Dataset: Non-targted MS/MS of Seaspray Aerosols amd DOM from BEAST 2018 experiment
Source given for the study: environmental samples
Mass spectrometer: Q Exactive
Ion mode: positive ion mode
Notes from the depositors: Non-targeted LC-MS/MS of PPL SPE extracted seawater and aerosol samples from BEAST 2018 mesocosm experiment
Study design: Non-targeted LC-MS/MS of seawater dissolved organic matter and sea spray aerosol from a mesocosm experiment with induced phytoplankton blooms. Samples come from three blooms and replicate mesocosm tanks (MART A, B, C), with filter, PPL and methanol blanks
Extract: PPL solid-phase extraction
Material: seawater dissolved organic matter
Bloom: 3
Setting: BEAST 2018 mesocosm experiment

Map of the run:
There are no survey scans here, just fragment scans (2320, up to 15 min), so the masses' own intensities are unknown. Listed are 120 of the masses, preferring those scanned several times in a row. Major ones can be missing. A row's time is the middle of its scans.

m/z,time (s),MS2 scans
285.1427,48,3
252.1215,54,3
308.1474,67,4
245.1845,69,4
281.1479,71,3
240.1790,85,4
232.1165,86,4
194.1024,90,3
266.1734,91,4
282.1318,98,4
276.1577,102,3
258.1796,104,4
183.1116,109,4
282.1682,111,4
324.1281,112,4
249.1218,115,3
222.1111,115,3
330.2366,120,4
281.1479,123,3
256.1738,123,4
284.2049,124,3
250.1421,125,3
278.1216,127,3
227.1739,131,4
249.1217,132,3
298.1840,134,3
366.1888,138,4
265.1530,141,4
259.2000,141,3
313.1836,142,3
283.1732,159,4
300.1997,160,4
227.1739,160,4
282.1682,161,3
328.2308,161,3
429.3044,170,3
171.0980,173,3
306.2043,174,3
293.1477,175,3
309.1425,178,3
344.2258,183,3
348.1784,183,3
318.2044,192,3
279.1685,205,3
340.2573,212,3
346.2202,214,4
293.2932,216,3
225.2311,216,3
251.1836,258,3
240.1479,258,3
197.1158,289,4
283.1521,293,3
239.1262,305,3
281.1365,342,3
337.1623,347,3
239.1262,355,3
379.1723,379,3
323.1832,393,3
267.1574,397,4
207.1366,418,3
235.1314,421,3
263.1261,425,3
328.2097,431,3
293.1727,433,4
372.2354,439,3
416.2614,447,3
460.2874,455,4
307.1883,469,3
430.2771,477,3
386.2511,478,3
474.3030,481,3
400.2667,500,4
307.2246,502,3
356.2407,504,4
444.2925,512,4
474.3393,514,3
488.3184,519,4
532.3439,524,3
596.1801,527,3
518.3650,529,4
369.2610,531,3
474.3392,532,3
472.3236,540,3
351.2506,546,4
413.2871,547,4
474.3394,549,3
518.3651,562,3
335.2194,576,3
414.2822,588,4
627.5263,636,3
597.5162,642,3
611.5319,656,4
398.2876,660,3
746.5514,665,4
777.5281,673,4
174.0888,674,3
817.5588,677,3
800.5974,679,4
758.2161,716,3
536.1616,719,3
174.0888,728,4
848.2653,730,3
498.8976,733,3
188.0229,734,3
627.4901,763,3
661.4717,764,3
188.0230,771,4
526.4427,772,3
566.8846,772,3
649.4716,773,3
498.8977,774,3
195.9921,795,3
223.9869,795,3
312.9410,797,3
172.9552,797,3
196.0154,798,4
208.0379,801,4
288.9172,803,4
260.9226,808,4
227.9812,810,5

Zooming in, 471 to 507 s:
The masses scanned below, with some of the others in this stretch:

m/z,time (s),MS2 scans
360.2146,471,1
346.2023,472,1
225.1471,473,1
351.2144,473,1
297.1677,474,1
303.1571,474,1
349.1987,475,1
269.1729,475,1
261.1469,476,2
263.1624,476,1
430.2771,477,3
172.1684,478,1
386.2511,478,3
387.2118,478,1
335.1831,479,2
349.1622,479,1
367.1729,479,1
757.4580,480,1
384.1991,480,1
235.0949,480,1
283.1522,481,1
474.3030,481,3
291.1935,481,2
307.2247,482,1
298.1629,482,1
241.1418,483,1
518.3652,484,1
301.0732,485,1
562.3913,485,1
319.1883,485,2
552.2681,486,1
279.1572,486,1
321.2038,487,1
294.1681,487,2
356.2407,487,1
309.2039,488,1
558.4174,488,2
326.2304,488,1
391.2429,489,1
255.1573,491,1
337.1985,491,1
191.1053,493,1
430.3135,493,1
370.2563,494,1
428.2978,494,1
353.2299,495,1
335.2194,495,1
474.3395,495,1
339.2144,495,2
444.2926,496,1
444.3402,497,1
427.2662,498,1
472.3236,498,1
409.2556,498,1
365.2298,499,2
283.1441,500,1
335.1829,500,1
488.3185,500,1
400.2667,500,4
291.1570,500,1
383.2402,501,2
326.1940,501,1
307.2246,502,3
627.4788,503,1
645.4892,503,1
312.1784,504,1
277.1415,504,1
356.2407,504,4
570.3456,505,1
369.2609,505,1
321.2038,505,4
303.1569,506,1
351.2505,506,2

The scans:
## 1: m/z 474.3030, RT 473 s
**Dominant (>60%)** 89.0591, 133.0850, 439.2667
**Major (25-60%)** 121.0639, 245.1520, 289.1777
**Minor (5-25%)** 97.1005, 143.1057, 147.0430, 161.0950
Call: Likely formula C24H40O8 ([M+NH4]+, ion C24H44NO8+).
Peaks:
- 89.0591 C4H9O2+
- 97.1005 C7H13+
- 121.0639 C8H9O+
- 133.0850 C6H13O3+
- 143.1057 C8H15O2+
- 147.0430 C9H7O2+
- 161.0950 C11H13O+
- 245.1520 C16H21O2+
- 439.2667 C24H39O7+

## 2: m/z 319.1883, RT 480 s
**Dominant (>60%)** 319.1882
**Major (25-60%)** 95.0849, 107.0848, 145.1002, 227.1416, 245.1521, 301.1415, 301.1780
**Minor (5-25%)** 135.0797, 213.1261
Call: Composition C19H27O4+; not identified further.
Peaks:
- 95.0849 C7H11+
- 107.0848 C8H11+
- 135.0797 C9H11O+
- 145.1002 C11H13+
- 213.1261 C15H17O+
- 227.1416 C16H19O+
- 245.1521 C16H21O2+
- 301.1780 C19H25O3+
- 319.1882 C19H27O4+ precursor

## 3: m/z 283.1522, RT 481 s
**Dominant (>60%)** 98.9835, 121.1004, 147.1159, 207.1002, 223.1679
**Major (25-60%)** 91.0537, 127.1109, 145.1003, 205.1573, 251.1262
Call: Likely formula C15H22O5 ([M+H]+, ion C15H23O5+).
Peaks:
- 91.0537 C7H7+
- 121.1004 C9H13+
- 127.1109 C8H15O+
- 145.1003 C11H13+
- 147.1159 C11H15+
- 205.1573 C14H21O+
- 207.1002 C12H15O3+
- 251.1262 C14H19O4+

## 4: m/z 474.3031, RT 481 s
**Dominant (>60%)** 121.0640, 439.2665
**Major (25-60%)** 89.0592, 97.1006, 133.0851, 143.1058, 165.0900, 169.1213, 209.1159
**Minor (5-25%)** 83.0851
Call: Likely formula C24H40O8 ([M+NH4]+, ion C24H44NO8+).
Peaks:
- 83.0851 C6H11+
- 89.0592 C4H9O2+
- 97.1006 C7H13+
- 121.0640 C8H9O+
- 133.0851 C6H13O3+
- 143.1058 C8H15O2+
- 165.0900 C10H13O2+
- 169.1213 C10H17O2+
- 209.1159 C12H17O3+
- 439.2665 C24H39O7+

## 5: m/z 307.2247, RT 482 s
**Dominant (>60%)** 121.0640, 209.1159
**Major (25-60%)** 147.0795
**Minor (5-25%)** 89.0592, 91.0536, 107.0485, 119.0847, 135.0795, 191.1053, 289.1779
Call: Composition C19H31O3+; not identified further.
Peaks:
- 91.0536 C7H7+
- 107.0485 C7H7O+
- 119.0847 C9H11+
- 121.0640 C8H9O+
- 135.0795 C9H11O+
- 147.0795 C10H11O+
- 191.1053 C12H15O2+
- 209.1159 C12H17O3+

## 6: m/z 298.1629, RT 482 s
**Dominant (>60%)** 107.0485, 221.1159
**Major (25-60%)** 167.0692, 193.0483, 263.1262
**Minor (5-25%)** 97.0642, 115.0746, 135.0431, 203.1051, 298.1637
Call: Composition C15H24NO5+; not identified further.
Peaks:
- 97.0642 C6H9O+
- 107.0485 C7H7O+
- 115.0746 C6H11O2+
- 135.0431 C8H7O2+
- 167.0692 C9H11O3+
- 203.1051 C13H15O2+
- 221.1159 C13H17O3+
- 263.1262 C15H19O4+
- 298.1637 C15H24NO5+ precursor

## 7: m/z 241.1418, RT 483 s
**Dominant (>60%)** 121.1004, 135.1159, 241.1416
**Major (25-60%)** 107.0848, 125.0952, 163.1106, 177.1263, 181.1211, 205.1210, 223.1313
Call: Likely formula C13H20O4 ([M+H]+, ion C13H21O4+).
Peaks:
- 107.0848 C8H11+
- 121.1004 C9H13+
- 125.0952 C8H13O+
- 135.1159 C10H15+
- 163.1106 C11H15O+
- 177.1263 C12H17O+
- 181.1211 C11H17O2+
- 205.1210 C13H17O2+
- 223.1313 C13H19O3+
- 241.1416 C13H21O4+ precursor

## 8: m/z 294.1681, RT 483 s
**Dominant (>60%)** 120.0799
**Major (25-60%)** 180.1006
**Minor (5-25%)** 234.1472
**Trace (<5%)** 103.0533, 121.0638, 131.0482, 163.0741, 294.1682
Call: Composition C16H24NO4+; not identified further. Class: Carboxylic acids and derivatives.
Peaks:
- 120.0799 C8H10N+
- 180.1006 C10H14NO2+
- 234.1472 C14H20NO2+
- 294.1682 C16H24NO4+ precursor

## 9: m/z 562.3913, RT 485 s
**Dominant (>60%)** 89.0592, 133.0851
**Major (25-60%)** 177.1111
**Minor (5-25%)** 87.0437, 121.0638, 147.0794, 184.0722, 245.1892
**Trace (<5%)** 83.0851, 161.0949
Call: Likely formula C29H52O9 ([M+NH4]+, ion C29H56NO9+).
Peaks:
- 83.0851 C6H11+
- 87.0437 C4H7O2+
- 89.0592 C4H9O2+
- 121.0638 C8H9O+
- 133.0851 C6H13O3+
- 147.0794 C10H11O+
- 161.0949 C11H13O+
- 177.1111 C8H17O4+
- 245.1892 C17H25O+

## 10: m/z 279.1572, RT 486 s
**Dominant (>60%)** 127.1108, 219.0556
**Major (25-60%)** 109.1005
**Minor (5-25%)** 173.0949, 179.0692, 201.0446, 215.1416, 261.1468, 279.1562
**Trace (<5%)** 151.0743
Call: Likely formula C16H22O4 ([M+H]+, ion C16H23O4+).
Peaks:
- 109.1005 C8H13+
- 127.1108 C8H15O+
- 151.0743 C9H11O2+
- 173.0949 C12H13O+
- 179.0692 C10H11O3+
- 215.1416 C15H19O+
- 261.1468 C16H21O3+
- 279.1562 C16H23O4+ precursor

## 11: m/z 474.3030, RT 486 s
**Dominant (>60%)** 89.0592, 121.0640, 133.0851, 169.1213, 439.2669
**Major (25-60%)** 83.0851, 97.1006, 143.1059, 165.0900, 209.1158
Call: Likely formula C24H40O8 ([M+NH4]+, ion C24H44NO8+).
Peaks:
- 83.0851 C6H11+
- 89.0592 C4H9O2+
- 97.1006 C7H13+
- 121.0640 C8H9O+
- 133.0851 C6H13O3+
- 143.1059 C8H15O2+
- 165.0900 C10H13O2+
- 169.1213 C10H17O2+
- 209.1158 C12H17O3+
- 439.2669 C24H39O7+

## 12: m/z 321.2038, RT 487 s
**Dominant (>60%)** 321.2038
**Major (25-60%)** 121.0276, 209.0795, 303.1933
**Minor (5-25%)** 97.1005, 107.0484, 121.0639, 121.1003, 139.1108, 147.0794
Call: Composition C19H29O4+; not identified further.
Peaks:
- 97.1005 C7H13+
- 107.0484 C7H7O+
- 121.0276 C7H5O2+
- 121.0639 C8H9O+
- 121.1003 C9H13+
- 139.1108 C9H15O+
- 147.0794 C10H11O+
- 209.0795 C11H13O4+
- 303.1933 C19H27O3+
- 321.2038 C19H29O4+ precursor

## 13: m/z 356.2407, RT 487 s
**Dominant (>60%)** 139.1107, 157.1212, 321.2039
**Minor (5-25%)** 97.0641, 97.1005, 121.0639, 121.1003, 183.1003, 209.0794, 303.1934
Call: Likely formula C19H30O5 ([M+NH4]+, ion C19H34NO5+). Class: Organooxygen compounds.
Peaks:
- 97.0641 C6H9O+
- 97.1005 C7H13+
- 121.0639 C8H9O+
- 121.1003 C9H13+
- 139.1107 C9H15O+
- 157.1212 C9H17O2+
- 183.1003 C10H15O3+
- 303.1934 C19H27O3+
- 321.2039 C19H29O4+

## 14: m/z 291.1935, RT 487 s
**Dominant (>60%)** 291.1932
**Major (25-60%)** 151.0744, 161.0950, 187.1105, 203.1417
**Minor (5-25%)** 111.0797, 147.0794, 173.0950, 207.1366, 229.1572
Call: Composition C18H27O3+; not identified further.
Peaks:
- 111.0797 C7H11O+
- 147.0794 C10H11O+
- 151.0744 C9H11O2+
- 161.0950 C11H13O+
- 173.0950 C12H13O+
- 187.1105 C13H15O+
- 203.1417 C14H19O+
- 207.1366 C13H19O2+
- 229.1572 C16H21O+
- 291.1932 C18H27O3+ precursor

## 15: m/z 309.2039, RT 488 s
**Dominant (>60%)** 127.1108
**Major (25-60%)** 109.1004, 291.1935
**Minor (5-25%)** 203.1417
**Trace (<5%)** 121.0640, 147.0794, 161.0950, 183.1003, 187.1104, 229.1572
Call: Composition C18H29O4+; not identified further.
Peaks:
- 109.1004 C8H13+
- 127.1108 C8H15O+
- 203.1417 C14H19O+
- 291.1935 C18H27O3+

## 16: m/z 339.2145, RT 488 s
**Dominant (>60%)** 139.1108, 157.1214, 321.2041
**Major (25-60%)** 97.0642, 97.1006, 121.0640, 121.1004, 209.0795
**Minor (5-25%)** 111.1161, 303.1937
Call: Composition C19H31O5+; not identified further.
Peaks:
- 97.0642 C6H9O+
- 97.1006 C7H13+
- 111.1161 C8H15+
- 121.0640 C8H9O+
- 121.1004 C9H13+
- 139.1108 C9H15O+
- 157.1214 C9H17O2+
- 209.0795 C11H13O4+
- 303.1937 C19H27O3+
- 321.2041 C19H29O4+

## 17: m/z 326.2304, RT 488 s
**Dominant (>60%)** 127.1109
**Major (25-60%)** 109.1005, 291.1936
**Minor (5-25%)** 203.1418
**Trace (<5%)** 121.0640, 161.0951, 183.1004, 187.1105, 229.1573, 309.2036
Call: Composition C18H32NO4+; not identified further.
Peaks:
- 109.1005 C8H13+
- 127.1109 C8H15O+
- 183.1004 C10H15O3+
- 291.1936 C18H27O3+
- 309.2036 C18H29O4+

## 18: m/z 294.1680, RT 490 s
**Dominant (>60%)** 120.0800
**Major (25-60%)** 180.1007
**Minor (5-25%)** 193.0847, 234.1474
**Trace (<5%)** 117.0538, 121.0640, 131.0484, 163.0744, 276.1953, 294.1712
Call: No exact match. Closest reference: 3-hydroxypentanoyl phenylalanine, CCC(O)CC(=O)NC(Cc1ccccc1)C(=O)O ([M+H]+ 266.1387), shifted by +28.0313 (+C2H4). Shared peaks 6, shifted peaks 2. So [M+H]+ of C16H23NO4. The formula is firmer than the structure.
Peaks:
- 120.0800 C8H10N+
- 121.0640 C8H9O+
- 131.0484 C9H7O+
- 163.0744 C10H11O2+
- 180.1007 C10H14NO2+
- 234.1474 C14H20NO2+
- 294.1712 C16H24NO4+ precursor

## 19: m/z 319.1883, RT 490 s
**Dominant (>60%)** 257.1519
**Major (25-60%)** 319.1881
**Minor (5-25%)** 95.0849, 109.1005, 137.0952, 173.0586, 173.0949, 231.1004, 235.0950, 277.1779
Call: Composition C19H27O4+; not identified further.
Peaks:
- 95.0849 C7H11+
- 109.1005 C8H13+
- 137.0952 C9H13O+
- 173.0586 C11H9O2+
- 173.0949 C12H13O+
- 231.1004 C14H15O3+
- 235.0950 C13H15O4+
- 257.1519 C17H21O2+
- 277.1779 C17H25O3+
- 319.1881 C19H27O4+ precursor

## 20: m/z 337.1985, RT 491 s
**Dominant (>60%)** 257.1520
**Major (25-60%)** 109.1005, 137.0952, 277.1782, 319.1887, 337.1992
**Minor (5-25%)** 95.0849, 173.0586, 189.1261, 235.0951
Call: Composition C19H29O5+; not identified further.
Peaks:
- 95.0849 C7H11+
- 109.1005 C8H13+
- 137.0952 C9H13O+
- 173.0586 C11H9O2+
- 189.1261 C13H17O+
- 235.0951 C13H15O4+
- 257.1520 C17H21O2+
- 277.1782 C17H25O3+
- 319.1887 C19H27O4+
- 337.1992 C19H29O5+ precursor

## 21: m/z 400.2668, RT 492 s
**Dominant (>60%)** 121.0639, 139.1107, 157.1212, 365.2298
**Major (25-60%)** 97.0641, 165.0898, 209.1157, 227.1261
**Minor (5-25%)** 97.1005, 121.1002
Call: Composition C21H38NO6+; not identified further.
Peaks:
- 97.0641 C6H9O+
- 97.1005 C7H13+
- 121.0639 C8H9O+
- 121.1002 C9H13+
- 139.1107 C9H15O+
- 157.1212 C9H17O2+
- 165.0898 C10H13O2+
- 209.1157 C12H17O3+
- 227.1261 C12H19O4+
- 365.2298 C21H33O5+

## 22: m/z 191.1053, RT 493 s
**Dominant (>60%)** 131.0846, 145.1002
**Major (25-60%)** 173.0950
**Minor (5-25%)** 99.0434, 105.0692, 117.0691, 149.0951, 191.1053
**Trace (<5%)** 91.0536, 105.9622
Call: Composition C12H15O2+; not identified further.
Peaks:
- 99.0434 C5H7O2+
- 105.0692 C8H9+
- 117.0691 C9H9+
- 131.0846 C10H11+
- 145.1002 C11H13+
- 149.0951 C10H13O+
- 173.0950 C12H13O+
- 191.1053 C12H15O2+ precursor

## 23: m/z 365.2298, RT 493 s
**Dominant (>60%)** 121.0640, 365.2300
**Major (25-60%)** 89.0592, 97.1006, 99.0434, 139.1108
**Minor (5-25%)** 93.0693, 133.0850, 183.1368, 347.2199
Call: Composition C21H33O5+; not identified further.
Peaks:
- 93.0693 C7H9+
- 97.1006 C7H13+
- 99.0434 C5H7O2+
- 121.0640 C8H9O+
- 139.1108 C9H15O+
- 183.1368 C11H19O2+
- 347.2199 C21H31O4+
- 365.2300 C21H33O5+ precursor

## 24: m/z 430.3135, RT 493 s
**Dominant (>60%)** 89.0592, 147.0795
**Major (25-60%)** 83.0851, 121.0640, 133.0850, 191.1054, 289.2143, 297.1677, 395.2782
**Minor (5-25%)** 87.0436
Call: Likely formula C23H40O6 ([M+NH4]+, ion C23H44NO6+).
Peaks:
- 83.0851 C6H11+
- 87.0436 C4H7O2+
- 121.0640 C8H9O+
- 147.0795 C10H11O+
- 191.1054 C12H15O2+

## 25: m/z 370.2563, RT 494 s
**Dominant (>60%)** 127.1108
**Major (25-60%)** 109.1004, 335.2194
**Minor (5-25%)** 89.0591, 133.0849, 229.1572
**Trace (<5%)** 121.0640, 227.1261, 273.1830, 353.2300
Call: Composition C20H36NO5+; not identified further.
Peaks:
- 109.1004 C8H13+
- 121.0640 C8H9O+
- 127.1108 C8H15O+
- 227.1261 C12H19O4+
- 335.2194 C20H31O4+
- 353.2300 C20H33O5+

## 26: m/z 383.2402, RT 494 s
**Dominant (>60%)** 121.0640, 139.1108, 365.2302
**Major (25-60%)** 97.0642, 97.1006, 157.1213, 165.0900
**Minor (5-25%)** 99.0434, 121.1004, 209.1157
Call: Composition C21H35O6+; not identified further.
Peaks:
- 97.0642 C6H9O+
- 97.1006 C7H13+
- 99.0434 C5H7O2+
- 121.0640 C8H9O+
- 121.1004 C9H13+
- 139.1108 C9H15O+
- 157.1213 C9H17O2+
- 165.0900 C10H13O2+
- 209.1157 C12H17O3+
- 365.2302 C21H33O5+

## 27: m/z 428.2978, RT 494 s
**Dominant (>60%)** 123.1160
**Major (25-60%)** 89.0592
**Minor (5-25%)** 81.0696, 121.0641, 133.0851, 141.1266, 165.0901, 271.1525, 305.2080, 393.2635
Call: Likely formula C23H38O6 ([M+NH4]+, ion C23H42NO6+).
Peaks:
- 81.0696 C6H9+
- 121.0641 C8H9O+
- 123.1160 C9H15+
- 141.1266 C9H17O+
- 165.0901 C10H13O2+
- 271.1525 C14H23O5+

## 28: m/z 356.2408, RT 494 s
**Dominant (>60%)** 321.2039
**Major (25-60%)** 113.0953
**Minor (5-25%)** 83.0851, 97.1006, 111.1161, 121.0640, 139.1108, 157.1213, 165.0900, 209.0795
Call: Composition C19H34NO5+; not identified further. Class: Organooxygen compounds.
Peaks:
- 83.0851 C6H11+
- 97.1006 C7H13+
- 111.1161 C8H15+
- 113.0953 C7H13O+
- 121.0640 C8H9O+
- 139.1108 C9H15O+
- 157.1213 C9H17O2+
- 165.0900 C10H13O2+
- 321.2039 C19H29O4+

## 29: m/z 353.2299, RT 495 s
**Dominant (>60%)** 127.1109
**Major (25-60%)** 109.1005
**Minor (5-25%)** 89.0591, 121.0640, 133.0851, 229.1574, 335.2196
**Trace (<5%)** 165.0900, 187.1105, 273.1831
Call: Composition C20H33O5+; not identified further.
Peaks:
- 109.1005 C8H13+
- 121.0640 C8H9O+
- 127.1109 C8H15O+
- 165.0900 C10H13O2+
- 187.1105 C13H15O+
- 335.2196 C20H31O4+

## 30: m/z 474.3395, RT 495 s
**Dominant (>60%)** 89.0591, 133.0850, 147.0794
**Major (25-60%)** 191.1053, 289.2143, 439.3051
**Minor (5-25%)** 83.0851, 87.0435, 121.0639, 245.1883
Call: Likely formula C25H44O7 ([M+NH4]+, ion C25H48NO7+). Class: Benzene and substituted derivatives.
Peaks:
- 83.0851 C6H11+
- 87.0435 C4H7O2+
- 121.0639 C8H9O+
- 147.0794 C10H11O+
- 191.1053 C12H15O2+
- 245.1883 C17H25O+

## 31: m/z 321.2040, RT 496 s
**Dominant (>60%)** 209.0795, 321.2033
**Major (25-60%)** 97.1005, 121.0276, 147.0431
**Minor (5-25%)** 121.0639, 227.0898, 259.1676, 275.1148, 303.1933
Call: Composition C19H29O4+; not identified further.
Peaks:
- 97.1005 C7H13+
- 121.0276 C7H5O2+
- 121.0639 C8H9O+
- 147.0431 C9H7O2+
- 209.0795 C11H13O4+
- 259.1676 C17H23O2+
- 303.1933 C19H27O3+
- 321.2033 C19H29O4+ precursor

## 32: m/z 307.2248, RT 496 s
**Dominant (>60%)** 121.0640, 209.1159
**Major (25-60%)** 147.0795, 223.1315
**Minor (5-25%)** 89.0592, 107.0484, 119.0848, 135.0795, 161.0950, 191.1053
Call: Composition C19H31O3+; not identified further.
Peaks:
- 107.0484 C7H7O+
- 119.0848 C9H11+
- 121.0640 C8H9O+
- 135.0795 C9H11O+
- 147.0795 C10H11O+
- 161.0950 C11H13O+
- 191.1053 C12H15O2+
- 209.1159 C12H17O3+
- 223.1315 C13H19O3+

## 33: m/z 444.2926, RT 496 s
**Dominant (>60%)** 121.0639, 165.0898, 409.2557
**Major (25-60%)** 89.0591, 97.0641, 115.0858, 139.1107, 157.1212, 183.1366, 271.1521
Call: Composition C23H42NO7+; not identified further.
Peaks:
- 89.0591 C4H9O2+
- 97.0641 C6H9O+
- 121.0639 C8H9O+
- 139.1107 C9H15O+
- 157.1212 C9H17O2+
- 165.0898 C10H13O2+
- 183.1366 C11H19O2+
- 271.1521 C14H23O5+
- 409.2557 C23H37O6+

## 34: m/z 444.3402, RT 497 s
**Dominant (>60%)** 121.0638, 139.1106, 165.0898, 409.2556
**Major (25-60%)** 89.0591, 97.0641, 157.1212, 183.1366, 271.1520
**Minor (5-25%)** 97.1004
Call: By mass alone: 157.1212 C9H17O2+, 139.1106 C9H15O+, 121.0638 C8H9O+, 97.1004 C7H13+, 97.0641 C6H9O+, 89.0591 C4H9O2+.

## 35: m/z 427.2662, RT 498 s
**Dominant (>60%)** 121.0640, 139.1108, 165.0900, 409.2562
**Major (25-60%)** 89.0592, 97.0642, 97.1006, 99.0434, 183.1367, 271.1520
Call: Composition C23H39O7+; not identified further.
Peaks:
- 89.0592 C4H9O2+
- 97.0642 C6H9O+
- 97.1006 C7H13+
- 99.0434 C5H7O2+
- 121.0640 C8H9O+
- 139.1108 C9H15O+
- 165.0900 C10H13O2+
- 183.1367 C11H19O2+
- 271.1520 C14H23O5+
- 409.2562 C23H37O6+

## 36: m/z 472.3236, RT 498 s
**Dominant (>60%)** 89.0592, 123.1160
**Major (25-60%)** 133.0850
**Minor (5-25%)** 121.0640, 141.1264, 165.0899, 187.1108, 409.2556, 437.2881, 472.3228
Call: Likely formula C25H42O7 ([M+NH4]+, ion C25H46NO7+).
Peaks:
- 121.0640 C8H9O+
- 123.1160 C9H15+
- 141.1264 C9H17O+
- 165.0899 C10H13O2+
- 187.1108 C13H15O+
- 409.2556 C23H37O6+
- 437.2881 C25H41O6+
- 472.3228 C25H46NO7+ precursor

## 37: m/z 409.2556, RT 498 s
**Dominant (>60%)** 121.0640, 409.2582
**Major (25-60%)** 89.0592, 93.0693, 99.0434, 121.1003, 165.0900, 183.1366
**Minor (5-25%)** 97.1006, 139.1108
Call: Likely formula C23H36O6 ([M+H]+, ion C23H37O6+).
Peaks:
- 93.0693 C7H9+
- 97.1006 C7H13+
- 99.0434 C5H7O2+
- 121.0640 C8H9O+
- 121.1003 C9H13+
- 139.1108 C9H15O+
- 165.0900 C10H13O2+
- 183.1366 C11H19O2+
- 409.2582 C23H37O6+ precursor

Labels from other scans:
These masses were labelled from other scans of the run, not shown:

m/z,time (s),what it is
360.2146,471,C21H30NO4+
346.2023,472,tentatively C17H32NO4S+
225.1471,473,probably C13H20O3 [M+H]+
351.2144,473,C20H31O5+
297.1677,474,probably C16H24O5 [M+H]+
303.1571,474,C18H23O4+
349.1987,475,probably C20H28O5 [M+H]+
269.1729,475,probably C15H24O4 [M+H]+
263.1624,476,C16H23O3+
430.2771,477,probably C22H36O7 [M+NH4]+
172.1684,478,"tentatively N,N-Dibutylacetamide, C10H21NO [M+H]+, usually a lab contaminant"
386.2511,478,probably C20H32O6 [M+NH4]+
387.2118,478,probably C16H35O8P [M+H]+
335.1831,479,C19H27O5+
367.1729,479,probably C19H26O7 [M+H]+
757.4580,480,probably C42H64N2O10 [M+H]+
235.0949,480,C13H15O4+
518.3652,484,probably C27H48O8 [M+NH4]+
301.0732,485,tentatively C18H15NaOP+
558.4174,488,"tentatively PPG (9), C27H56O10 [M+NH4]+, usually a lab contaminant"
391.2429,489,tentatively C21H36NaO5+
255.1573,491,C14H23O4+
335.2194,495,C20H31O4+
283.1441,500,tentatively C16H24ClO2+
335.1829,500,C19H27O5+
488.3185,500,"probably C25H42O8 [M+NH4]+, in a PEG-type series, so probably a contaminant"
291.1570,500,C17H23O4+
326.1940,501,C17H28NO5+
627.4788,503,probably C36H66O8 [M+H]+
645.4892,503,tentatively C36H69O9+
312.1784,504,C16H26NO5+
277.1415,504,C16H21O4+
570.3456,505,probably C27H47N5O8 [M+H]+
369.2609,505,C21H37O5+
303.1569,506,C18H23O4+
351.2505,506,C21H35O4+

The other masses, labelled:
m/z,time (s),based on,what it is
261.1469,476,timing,probably [M+H-2H2O]+ of the molecule that gives 297.1677 (C16H24O5)
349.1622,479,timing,probably [M+H-H2O]+ of the molecule that gives 367.1729 (C19H26O7)
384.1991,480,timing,probably [M+NH4]+ of the molecule that gives 367.1729 (C19H26O7)
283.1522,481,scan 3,probably C15H22O5 [M+H]+
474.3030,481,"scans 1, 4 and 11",probably C24H40O8 [M+NH4]+
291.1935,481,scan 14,C18H27O3+
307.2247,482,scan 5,C19H31O3+
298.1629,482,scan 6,C15H24NO5+
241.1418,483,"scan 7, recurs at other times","probably C13H20O4 [M+H]+ (perhaps background, or a peak's tail)"
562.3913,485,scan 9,probably C29H52O9 [M+NH4]+
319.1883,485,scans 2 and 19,C19H27O4+
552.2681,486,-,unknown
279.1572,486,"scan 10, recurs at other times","probably C16H22O4 [M+H]+ (perhaps background, or a peak's tail)"
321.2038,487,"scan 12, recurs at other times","C19H29O4+ (perhaps background, or a peak's tail)"
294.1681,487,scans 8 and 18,probably C16H23NO4 [M+H]+
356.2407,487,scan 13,"probably C19H30O5 [M+NH4]+, in a PEG-type series, so probably a contaminant"
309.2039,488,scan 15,C18H29O4+
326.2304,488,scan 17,C18H32NO4+
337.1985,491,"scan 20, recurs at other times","C19H29O5+ (perhaps background, or a peak's tail)"
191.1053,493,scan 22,C12H15O2+
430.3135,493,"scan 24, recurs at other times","probably C23H40O6 [M+NH4]+ (perhaps background, or a peak's tail)"
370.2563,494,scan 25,C20H36NO5+
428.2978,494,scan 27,probably C23H38O6 [M+NH4]+
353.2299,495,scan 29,C20H33O5+
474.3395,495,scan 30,probably C25H44O7 [M+NH4]+
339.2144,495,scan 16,C19H31O5+
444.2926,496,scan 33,"C23H42NO7+, in a PEG-type series, so probably a contaminant"
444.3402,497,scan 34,unknown
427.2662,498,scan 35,C23H39O7+
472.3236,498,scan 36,probably C25H42O7 [M+NH4]+
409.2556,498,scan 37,probably C23H36O6 [M+H]+
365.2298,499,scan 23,C21H33O5+
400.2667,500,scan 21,"C21H38NO6+, in a PEG-type series, so probably a contaminant"
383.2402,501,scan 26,C21H35O6+
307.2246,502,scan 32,C19H31O3+
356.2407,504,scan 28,"C19H34NO5+, in a PEG-type series, so probably a contaminant"
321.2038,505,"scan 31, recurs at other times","C19H29O4+ (perhaps background, or a peak's tail)"

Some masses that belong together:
- At 474 s, 2 masses probably come from one molecule, C16H24O5: 297.1677 [M+H]+ and 261.1469 [M+H-2H2O]+.
- At 479 s, 3 masses probably come from one molecule, C19H26O7: 367.1729 [M+H]+, 384.1991 [M+NH4]+ and 349.1622 [M+H-H2O]+.